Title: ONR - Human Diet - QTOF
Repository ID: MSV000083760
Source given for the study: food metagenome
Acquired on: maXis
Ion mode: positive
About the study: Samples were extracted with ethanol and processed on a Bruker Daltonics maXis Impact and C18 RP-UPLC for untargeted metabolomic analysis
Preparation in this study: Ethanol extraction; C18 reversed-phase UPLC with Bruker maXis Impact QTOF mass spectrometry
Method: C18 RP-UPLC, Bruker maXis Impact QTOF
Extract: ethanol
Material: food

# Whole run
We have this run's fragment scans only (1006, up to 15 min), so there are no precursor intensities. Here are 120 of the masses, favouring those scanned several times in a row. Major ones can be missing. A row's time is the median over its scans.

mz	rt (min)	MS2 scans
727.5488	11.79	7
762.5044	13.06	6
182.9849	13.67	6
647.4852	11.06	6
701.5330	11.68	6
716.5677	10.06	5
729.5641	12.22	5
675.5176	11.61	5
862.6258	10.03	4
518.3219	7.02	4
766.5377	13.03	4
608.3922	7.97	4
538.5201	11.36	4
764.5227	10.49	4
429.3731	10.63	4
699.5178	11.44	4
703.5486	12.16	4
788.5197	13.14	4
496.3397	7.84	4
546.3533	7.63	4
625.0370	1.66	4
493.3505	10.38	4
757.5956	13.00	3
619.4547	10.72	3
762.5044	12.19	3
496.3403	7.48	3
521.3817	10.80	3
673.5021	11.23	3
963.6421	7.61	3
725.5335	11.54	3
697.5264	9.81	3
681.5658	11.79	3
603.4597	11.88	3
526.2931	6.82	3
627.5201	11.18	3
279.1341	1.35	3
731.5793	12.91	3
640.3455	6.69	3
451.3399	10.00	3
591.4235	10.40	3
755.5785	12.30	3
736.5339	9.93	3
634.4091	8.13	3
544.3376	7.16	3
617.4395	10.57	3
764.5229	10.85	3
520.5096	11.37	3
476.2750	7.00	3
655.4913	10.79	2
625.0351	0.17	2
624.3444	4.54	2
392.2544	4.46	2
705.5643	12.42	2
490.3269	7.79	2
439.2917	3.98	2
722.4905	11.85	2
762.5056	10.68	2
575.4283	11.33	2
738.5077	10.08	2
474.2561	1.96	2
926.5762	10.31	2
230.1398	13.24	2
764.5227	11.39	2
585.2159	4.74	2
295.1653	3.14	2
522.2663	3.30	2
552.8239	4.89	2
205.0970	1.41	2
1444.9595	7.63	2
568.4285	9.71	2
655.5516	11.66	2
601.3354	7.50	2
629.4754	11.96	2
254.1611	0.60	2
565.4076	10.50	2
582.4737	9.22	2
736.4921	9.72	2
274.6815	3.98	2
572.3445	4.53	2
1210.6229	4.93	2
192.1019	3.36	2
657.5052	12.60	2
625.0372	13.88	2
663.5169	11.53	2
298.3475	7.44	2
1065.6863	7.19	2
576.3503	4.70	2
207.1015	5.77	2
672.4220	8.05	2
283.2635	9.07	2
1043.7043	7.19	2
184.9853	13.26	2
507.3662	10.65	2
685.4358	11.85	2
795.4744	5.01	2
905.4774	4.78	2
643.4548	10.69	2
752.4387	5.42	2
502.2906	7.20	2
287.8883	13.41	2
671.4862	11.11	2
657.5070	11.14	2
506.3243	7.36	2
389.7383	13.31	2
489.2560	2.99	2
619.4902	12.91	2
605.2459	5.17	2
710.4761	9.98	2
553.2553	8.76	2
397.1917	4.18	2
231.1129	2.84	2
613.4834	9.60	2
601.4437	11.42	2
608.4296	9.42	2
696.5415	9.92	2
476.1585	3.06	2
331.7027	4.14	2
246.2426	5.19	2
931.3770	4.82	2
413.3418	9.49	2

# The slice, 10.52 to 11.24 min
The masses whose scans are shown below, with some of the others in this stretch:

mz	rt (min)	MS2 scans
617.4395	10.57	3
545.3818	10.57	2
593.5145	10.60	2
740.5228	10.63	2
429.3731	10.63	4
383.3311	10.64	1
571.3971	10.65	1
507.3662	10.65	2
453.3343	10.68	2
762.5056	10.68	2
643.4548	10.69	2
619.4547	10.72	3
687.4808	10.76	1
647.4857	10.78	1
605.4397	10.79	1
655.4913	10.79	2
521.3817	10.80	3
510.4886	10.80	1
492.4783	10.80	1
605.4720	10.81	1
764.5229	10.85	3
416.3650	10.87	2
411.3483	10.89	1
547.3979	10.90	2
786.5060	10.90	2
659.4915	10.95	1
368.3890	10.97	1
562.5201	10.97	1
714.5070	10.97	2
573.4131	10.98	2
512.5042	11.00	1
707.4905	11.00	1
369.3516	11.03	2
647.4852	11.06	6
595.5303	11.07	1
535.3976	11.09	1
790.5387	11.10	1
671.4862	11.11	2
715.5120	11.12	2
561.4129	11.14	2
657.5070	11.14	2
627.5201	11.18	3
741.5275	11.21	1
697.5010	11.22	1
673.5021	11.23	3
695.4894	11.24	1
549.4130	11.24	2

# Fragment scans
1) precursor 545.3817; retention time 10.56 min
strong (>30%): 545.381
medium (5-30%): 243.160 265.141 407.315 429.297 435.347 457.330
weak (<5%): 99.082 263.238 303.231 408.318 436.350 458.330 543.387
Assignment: Tentative composition C31H54NaO6+.
Peak formulas, by exact mass:
- 545.381 C31H54NaO6+ (precursor)
- 435.347 C27H47O4+
- 429.297 C25H42NaO4+
- 407.315 C25H43O4+
- 303.231 C20H31O2+
- 265.141 C13H22NaO4+
- 243.160 C13H23O4+

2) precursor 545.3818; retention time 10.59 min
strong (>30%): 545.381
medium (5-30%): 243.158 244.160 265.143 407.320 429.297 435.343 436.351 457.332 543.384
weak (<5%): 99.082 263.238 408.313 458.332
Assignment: The ion is C31H54NaO6+.

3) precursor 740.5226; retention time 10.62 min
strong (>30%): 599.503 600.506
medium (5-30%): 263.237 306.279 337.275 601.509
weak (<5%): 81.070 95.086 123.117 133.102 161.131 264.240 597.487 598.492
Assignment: PE 36:4, C41H74NO8P, [M+H]+; phosphatidylethanolamine by its class-specific fragments. Sum composition; the individual chains are not resolved.
Peak formulas, by exact mass:
- 599.503 C39H67O4+
- 337.275 C21H37O3+
- 306.279 C20H36NO+
- 263.237 C18H31O+

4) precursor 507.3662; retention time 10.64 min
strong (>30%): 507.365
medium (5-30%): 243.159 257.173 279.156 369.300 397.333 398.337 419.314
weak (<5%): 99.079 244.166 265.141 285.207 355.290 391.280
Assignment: Tentative composition C28H52NaO6+.
Peak formulas, by exact mass:
- 507.365 C28H52NaO6+ (precursor)
- 369.300 C22H41O4+
- 285.207 C16H29O4+
- 279.156 C14H24NaO4+
- 265.141 C13H22NaO4+
- 243.159 C13H23O4+

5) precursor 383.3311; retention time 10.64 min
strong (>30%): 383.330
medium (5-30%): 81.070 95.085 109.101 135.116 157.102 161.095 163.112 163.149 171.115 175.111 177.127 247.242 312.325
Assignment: Tentatively CC(C)CCCC(C)C1CCC2C3=CC=C4CC(=O)CCC4(C)C3CCC21C (C27H42O, [M+H]+). Likely class: Steroids and steroid derivatives.
Peak formulas, by exact mass:
- 383.330 C27H43O+ (precursor)
- 247.242 C18H31+
- 177.127 C12H17O+
- 175.111 C12H15O+
- 163.112 C11H15O+
- 157.102 C12H13+
- 135.116 C10H15+
- 109.101 C8H13+
- 95.085 C7H11+
- 81.070 C6H9+
Possible structures for C27H42O [M+H]+ (probability):
- CC(C)CCCC(C)C1CCC2C3=CC=C4CC(=O)CCC4(C)C3CCC21C (63%)
- 3,5-cholestadien-7-one, CC(C)CCCC(C)C1CCC2C3C(=O)C=C4C=CCCC4(C)C3CCC12C (10%)
- other (27%)

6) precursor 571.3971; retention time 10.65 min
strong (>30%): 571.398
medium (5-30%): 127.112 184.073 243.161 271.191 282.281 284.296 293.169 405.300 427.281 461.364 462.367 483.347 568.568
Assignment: Tentative composition C33H56NaO6+.
Peak formulas, by exact mass:
- 571.398 C33H56NaO6+ (precursor)
- 483.347 C31H47O4+
- 461.364 C29H49O4+
- 427.281 C25H40NaO4+
- 405.300 C25H41O4+
- 271.191 C15H27O4+
- 127.112 C8H15O+

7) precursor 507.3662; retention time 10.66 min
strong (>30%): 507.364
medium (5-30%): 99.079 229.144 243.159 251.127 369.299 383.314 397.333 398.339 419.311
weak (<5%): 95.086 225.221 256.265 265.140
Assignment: Low-mass fragments fit 95.086 C7H11+.

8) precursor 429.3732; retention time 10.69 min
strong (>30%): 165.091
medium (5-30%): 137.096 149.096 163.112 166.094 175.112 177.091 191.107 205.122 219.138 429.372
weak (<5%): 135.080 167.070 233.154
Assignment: Likely formula C29H48O2 ([M+H]+, ion C29H49O2+).
Peak formulas, by exact mass:
- 429.372 C29H49O2+ (precursor)
- 233.154 C15H21O2+
- 219.138 C14H19O2+
- 205.122 C13H17O2+
- 191.107 C12H15O2+
- 177.091 C11H13O2+
- 175.112 C12H15O+
- 165.091 C10H13O2+
- 163.112 C11H15O+
- 149.096 C10H13O+
- 137.096 C9H13O+
- 135.080 C9H11O+

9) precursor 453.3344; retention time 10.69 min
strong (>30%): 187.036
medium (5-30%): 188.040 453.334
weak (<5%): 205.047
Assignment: Tentative composition C28H46NaO3+.
Peak formulas, by exact mass:
- 453.334 C28H46NaO3+ (precursor)
- 187.036 C9H8NaO3+
Possible structures for C28H46O3 [M+Na]+ (probability):
- Cc1c(O)cc2c(c1C=O)OC(C)(CCCC(C)CCCC(C)CCCC(C)C)CC2 (11%)
- Cc1cc(O)c(C=O)c2c1OC(C)(CCCC(C)CCCC(C)CCCC(C)C)CC2 (10%)
- CC(=O)c1c(O)ccc2c1OC(C)(CCCC(C)CCCC(C)CCCC(C)C)CC2 (6%)
- CC(=O)c1cc2c(cc1O)OC(C)(CCCC(C)CCCC(C)CCCC(C)C)CC2 (4%)
- other (69%)

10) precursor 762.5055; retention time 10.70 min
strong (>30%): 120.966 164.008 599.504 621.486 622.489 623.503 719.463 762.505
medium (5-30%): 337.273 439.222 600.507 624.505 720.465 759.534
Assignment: Likely formula C41H74NO8P ([M+Na]+, ion C41H74NNaO8P+). Likely class: Glycerophospholipids.
Peak formulas, by exact mass:
- 762.505 C41H74NNaO8P+ (precursor)
- 719.463 C39H69NaO8P+ loss of C2H5N
- 599.504 C39H67O4+
- 439.222 C21H37NaO6P+
- 337.273 C21H37O3+
- 164.008 C2H8NNaO4P+

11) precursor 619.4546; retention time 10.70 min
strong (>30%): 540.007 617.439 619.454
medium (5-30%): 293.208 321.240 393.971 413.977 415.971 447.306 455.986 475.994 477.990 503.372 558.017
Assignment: Tentative composition C35H64NaO7+.

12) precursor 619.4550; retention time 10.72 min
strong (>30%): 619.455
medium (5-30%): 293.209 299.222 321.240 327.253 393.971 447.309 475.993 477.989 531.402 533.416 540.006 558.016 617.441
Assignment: Likely formula C35H64O7 ([M+Na]+, ion C35H64NaO7+).

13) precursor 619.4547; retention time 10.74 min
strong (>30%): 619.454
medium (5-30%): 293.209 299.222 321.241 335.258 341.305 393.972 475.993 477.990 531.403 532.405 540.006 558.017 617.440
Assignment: Tentative composition C35H64NaO7+.
Peak formulas, by exact mass:
- 619.454 C35H64NaO7+ (precursor)
- 341.305 C21H41O3+
- 335.258 C21H35O3+
- 321.241 C18H34NaO3+
- 299.222 C17H31O4+
- 293.209 C16H30NaO3+

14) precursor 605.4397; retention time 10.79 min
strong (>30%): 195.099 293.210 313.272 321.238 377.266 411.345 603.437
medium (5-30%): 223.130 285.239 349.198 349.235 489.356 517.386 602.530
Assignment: Not annotated.

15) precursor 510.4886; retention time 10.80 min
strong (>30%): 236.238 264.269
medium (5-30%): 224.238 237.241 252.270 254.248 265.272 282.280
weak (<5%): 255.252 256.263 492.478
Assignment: ceramide; Cer 32:1;O2; C32H63NO3; [M+H]+. Sum composition; the individual chains are not resolved.
Peak formulas, by exact mass:
- 282.280 C18H36NO+
- 264.269 C18H34N+
- 254.248 C16H32NO+
- 236.238 C16H30N+
- 224.238 C15H30N+

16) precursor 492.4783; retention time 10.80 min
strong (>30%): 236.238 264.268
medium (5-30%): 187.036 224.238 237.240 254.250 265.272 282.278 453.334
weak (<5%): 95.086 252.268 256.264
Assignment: Elutes with scan 15, and together they fit one molecule, C32H63NO3, as [M+H]+ there and [M+H-H2O]+ here. ceramide; Cer 32:1;O2; C32H63NO3; [M+H-H2O]+. Only the total of carbons and double bonds is known.
Peak formulas, by exact mass:
- 264.268 C18H34N+
- 236.238 C16H30N+

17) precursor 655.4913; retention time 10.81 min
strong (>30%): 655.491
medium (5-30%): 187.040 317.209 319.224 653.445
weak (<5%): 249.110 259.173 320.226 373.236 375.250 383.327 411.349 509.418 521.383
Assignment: Tentative composition C39H68NaO6+.
Peak formulas, by exact mass:
- 655.491 C39H68NaO6+ (precursor)
- 521.383 C31H53O6+
- 509.418 C29H58NaO5+
- 383.327 C25H44NaO+
- 375.250 C21H36NaO4+
- 319.224 C18H32NaO3+
- 317.209 C18H30NaO3+
- 249.110 C12H18NaO4+

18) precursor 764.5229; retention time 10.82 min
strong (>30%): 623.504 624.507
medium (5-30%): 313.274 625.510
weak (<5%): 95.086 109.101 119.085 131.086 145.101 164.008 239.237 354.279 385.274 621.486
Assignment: Level 3: PE 38:6 | C43H74NO8P | [M+H]+.
Peak formulas, by exact mass:
- 623.504 C41H67O4+
- 354.279 C24H36NO+
- 313.274 C19H37O3+
- 239.237 C16H31O+

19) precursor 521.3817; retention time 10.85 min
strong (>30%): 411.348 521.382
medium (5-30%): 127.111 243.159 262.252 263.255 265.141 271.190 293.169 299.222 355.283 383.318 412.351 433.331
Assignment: Likely formula C29H54O6 ([M+Na]+, ion C29H54NaO6+). Likely class: Glycerolipids.
Peak formulas, by exact mass:
- 521.382 C29H54NaO6+ (precursor)
- 433.331 C27H45O4+
- 411.348 C25H47O4+
- 299.222 C17H31O4+
- 271.190 C15H27O4+
- 265.141 C13H22NaO4+
- 243.159 C13H23O4+
- 127.111 C8H15O+

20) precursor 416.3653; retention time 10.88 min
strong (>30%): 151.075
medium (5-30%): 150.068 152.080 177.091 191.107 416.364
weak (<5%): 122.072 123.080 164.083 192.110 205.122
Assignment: Ranked ion formulas (unconfirmed): C24H51NO2P+ 0.13.

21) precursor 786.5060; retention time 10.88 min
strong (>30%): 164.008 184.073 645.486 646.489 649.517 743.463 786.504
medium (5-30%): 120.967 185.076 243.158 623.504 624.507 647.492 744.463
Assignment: Comes out with scan 18, and the two masses fit one molecule, C43H74NO8P, as [M+H]+ there and [M+Na]+ here. The ion is then C43H74NNaO8P+.
Peak formulas, by exact mass:
- 786.504 C43H74NNaO8P+ (precursor)
- 743.463 C41H69NaO8P+ loss of C2H5N
- 649.517 C41H70NaO4+
- 623.504 C41H67O4+
- 243.158 C13H23O4+
- 164.008 C2H8NNaO4P+

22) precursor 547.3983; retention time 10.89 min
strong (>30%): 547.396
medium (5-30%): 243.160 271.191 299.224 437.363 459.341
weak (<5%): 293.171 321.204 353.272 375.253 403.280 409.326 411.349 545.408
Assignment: The ion is C31H56NaO6+. A better scan would help confirm this.

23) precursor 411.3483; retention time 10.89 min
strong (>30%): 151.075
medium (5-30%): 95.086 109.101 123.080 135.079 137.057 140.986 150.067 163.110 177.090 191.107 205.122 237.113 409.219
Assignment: Low-mass fragments fit 123.080 C8H11O+, 109.101 C8H13+, 95.086 C7H11+.

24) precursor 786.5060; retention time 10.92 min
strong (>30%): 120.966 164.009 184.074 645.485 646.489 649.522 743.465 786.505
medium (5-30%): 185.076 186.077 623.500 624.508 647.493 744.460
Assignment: Appears at about the same time as scan 18, and the two masses fit one molecule, C43H74NO8P, as [M+H]+ there and [M+Na]+ here. That would make the ion C43H74NNaO8P+.
Peak formulas, by exact mass:
- 786.505 C43H74NNaO8P+ (precursor)
- 744.460 C40H68NNaO8P+ loss of C3H6
- 645.485 C41H66NaO4+
- 164.009 C2H8NNaO4P+

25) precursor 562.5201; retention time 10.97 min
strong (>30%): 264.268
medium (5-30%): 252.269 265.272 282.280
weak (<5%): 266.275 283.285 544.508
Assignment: ceramide; Cer 18:1;O2/18:2; C36H67NO3; [M+H]+. Double-bond positions are not determined.
Peak formulas, by exact mass:
- 282.280 C18H36NO+
- 264.268 C18H34N+
- 252.269 C17H34N+

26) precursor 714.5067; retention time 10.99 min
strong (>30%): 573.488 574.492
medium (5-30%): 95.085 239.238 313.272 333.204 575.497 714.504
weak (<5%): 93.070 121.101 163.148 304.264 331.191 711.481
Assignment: Level 3: PE 34:3 | C39H72NO8P | [M+H]+. Only the total of carbons and double bonds is known.
Peak formulas, by exact mass:
- 714.504 C39H73NO8P+ (precursor)
- 573.488 C37H65O4+
- 331.191 C20H27O4+
- 304.264 C20H34NO+
- 239.238 C16H31O+
- 163.148 C12H19+
- 121.101 C9H13+
- 95.085 C7H11+
- 93.070 C7H9+

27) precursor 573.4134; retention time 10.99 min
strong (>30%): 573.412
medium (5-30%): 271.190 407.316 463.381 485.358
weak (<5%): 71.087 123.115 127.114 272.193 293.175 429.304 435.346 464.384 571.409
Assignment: Tentative composition C33H58NaO6+.

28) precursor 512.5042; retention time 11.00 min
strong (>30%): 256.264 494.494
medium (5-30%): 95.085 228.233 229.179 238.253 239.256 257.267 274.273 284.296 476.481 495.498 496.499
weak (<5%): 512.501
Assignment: Likely formula C32H65NO3 ([M+H]+, ion C32H66NO3+).
Peak formulas, by exact mass:
- 512.501 C32H66NO3+ (precursor)
- 494.494 C32H64NO2+ loss of H2O
- 476.481 C32H62NO+ loss of 2 H2O
- 284.296 C18H38NO+
- 274.273 C16H36NO2+
- 256.264 C16H34NO+
- 238.253 C16H32N+
- 95.085 C7H11+

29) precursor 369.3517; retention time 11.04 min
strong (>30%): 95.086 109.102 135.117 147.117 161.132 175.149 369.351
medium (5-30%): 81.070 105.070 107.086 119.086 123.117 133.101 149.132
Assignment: The ion is C27H45+. Likely class: Steroids and steroid derivatives.
Peak formulas, by exact mass:
- 369.351 C27H45+ (precursor)
- 161.132 C12H17+
- 149.132 C11H17+
- 147.117 C11H15+
- 135.117 C10H15+
- 133.101 C10H13+
- 123.117 C9H15+
- 119.086 C9H11+
- 109.102 C8H13+
- 107.086 C8H11+
- 105.070 C8H9+
- 95.086 C7H11+
- 81.070 C6H9+
Possible structures (probability):
- Cholestan-3-One, CC(C)CCCC(C)C1CCC2C3CCC4CC(=O)CCC4(C)C3CCC12C as [M+H-H2O]+ (14%)
- 5-beta-cholestan-3-beta,6-beta-diol, CC(C)CCCC(C)C1CCC2C3CC(O)C4CC(O)CCC4(C)C3CCC12C as [M+H-2H2O]+ (5%)
- CC(C)CCCC(C)C1CCC2C3CCC4CC(O)CC(O)C4(C)C3CCC12C as [M+H-2H2O]+ (5%)
- 5alpha-Hydroxycholesterol, CC(C)CCCC(C)C1CCC2C3CCC4(O)CC(O)CCC4(C)C3CCC12C as [M+H-2H2O]+ (3%)
- 5beta-cholestane-3alpha,7alpha-diol, CC(C)CCCC(C)C1CCC2C3C(O)CC4CC(O)CCC4(C)C3CCC12C as [M+H-2H2O]+ (3%)
- other (70%)

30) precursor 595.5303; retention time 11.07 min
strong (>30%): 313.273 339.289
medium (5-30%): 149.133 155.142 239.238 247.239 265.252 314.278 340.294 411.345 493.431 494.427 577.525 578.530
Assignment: Ranked ion formulas (unconfirmed): C37H71O5+ 0.28. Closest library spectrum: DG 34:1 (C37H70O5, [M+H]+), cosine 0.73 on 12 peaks; too weak to name it.

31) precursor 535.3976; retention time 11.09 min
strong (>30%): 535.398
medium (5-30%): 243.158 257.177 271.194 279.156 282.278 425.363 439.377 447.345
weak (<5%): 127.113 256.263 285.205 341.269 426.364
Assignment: Tentative composition C30H56NaO6+.
Peak formulas, by exact mass:
- 535.398 C30H56NaO6+ (precursor)
- 447.345 C26H48NaO4+ loss of C4H8O2
- 425.363 C26H49O4+
- 341.269 C20H37O4+
- 279.156 C14H24NaO4+
- 243.158 C11H24NaO4+
- 127.113 C8H15O+

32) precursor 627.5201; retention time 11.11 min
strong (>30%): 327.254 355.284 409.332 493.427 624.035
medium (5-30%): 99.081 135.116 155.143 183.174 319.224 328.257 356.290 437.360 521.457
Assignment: Tentative composition C37H71O7+.
Peak formulas, by exact mass:
- 521.457 C33H61O4+
- 493.427 C31H57O4+
- 409.332 C25H45O4+
- 355.284 C21H39O4+
- 327.254 C19H35O4+
- 183.174 C12H23O+
- 155.143 C10H19O+
- 99.081 C6H11O+

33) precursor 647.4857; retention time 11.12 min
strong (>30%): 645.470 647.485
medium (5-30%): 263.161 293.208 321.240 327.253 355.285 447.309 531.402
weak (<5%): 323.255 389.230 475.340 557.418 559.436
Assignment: Tentative composition C37H68NaO7+. A better scan would help confirm this.
Peak formulas, by exact mass:
- 647.485 C37H68NaO7+ (precursor)
- 559.436 C35H59O5+
- 557.418 C33H58NaO5+ loss of C4H10O2
- 531.402 C31H56NaO5+
- 475.340 C27H48NaO5+
- 447.309 C25H44NaO5+
- 389.230 C21H34NaO5+
- 355.285 C21H39O4+
- 327.253 C19H35O4+
- 323.255 C18H36NaO3+
- 321.240 C18H34NaO3+
- 293.208 C16H30NaO3+
- 263.161 C14H24NaO3+

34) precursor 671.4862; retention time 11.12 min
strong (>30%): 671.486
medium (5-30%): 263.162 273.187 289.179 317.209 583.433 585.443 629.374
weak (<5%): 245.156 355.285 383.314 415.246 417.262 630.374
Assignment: Unknown.

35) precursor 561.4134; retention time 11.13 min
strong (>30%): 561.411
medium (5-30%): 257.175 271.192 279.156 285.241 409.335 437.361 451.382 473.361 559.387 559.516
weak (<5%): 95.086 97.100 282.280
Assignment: Low-mass fragments fit 95.086 C7H11+.

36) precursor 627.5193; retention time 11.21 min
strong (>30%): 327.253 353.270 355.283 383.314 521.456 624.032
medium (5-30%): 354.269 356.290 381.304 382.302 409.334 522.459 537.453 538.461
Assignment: Tentative composition C37H71O7+.
Peak formulas, by exact mass:
- 537.453 C33H61O5+ loss of C4H10O2
- 521.456 C33H61O4+
- 355.283 C21H39O4+
- 353.270 C21H37O4+
- 327.253 C19H35O4+

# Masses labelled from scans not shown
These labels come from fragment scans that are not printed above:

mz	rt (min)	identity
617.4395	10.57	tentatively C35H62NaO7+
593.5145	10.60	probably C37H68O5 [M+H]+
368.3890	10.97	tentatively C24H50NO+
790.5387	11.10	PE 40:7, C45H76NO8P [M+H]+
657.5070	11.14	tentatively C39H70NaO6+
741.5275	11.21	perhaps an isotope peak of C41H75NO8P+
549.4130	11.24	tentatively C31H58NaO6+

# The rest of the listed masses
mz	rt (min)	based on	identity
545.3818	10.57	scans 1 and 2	tentatively C31H54NaO6+
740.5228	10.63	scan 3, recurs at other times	PE 36:4, C41H74NO8P [M+H]+ (perhaps background, or a peak's tail)
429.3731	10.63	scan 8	probably C29H48O2 [M+H]+
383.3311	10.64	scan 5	tentatively CC(C)CCCC(C)C1CCC2C3=CC=C4CC(=O)CCC4(C)C3CCC21C, C27H42O [M+H]+
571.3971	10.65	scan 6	tentatively C33H56NaO6+
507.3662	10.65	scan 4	tentatively C28H52NaO6+
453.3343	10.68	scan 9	tentatively C28H46NaO3+
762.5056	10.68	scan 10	probably C41H74NO8P [M+Na]+
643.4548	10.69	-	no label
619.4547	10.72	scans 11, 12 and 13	probably C35H64O7 [M+Na]+
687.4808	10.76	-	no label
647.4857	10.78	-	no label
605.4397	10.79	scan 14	no label
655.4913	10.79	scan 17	tentatively C39H68NaO6+
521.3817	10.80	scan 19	probably C29H54O6 [M+Na]+
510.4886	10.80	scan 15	Cer 32:1;O2, C32H63NO3 [M+H]+
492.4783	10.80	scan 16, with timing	probably [M+H-H2O]+ of the molecule that gives 510.4886 (Cer 32:1;O2)
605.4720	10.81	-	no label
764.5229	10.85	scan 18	PE 38:6, C43H74NO8P [M+H]+
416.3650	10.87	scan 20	no label
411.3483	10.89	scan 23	no label
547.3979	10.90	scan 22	probably C31H56NaO6+
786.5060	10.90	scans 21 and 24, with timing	probably [M+Na]+ of the molecule that gives 764.5229 (PE 38:6)
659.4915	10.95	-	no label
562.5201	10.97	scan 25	Cer 18:1;O2/18:2, C36H67NO3 [M+H]+
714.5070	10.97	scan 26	PE 34:3, C39H72NO8P [M+H]+
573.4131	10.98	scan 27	tentatively C33H58NaO6+
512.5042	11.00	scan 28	probably C32H65NO3 [M+H]+
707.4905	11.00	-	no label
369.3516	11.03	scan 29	C27H45+
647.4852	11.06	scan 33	tentatively C37H68NaO7+
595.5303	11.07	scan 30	no label
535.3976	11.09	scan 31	tentatively C30H56NaO6+
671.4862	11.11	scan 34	no label
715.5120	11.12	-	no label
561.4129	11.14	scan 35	no label
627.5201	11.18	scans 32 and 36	tentatively C37H71O7+
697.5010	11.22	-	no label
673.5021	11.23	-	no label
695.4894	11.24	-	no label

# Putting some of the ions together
- At 10.80 min, 2 masses probably come from one molecule, Cer 32:1;O2 (C32H63NO3): 510.4886 [M+H]+ and 492.4783 [M+H-H2O]+.
- At 10.85 min, 2 masses probably come from one molecule, PE 38:6 (C43H74NO8P): 764.5229 [M+H]+ and 786.5060 [M+Na]+.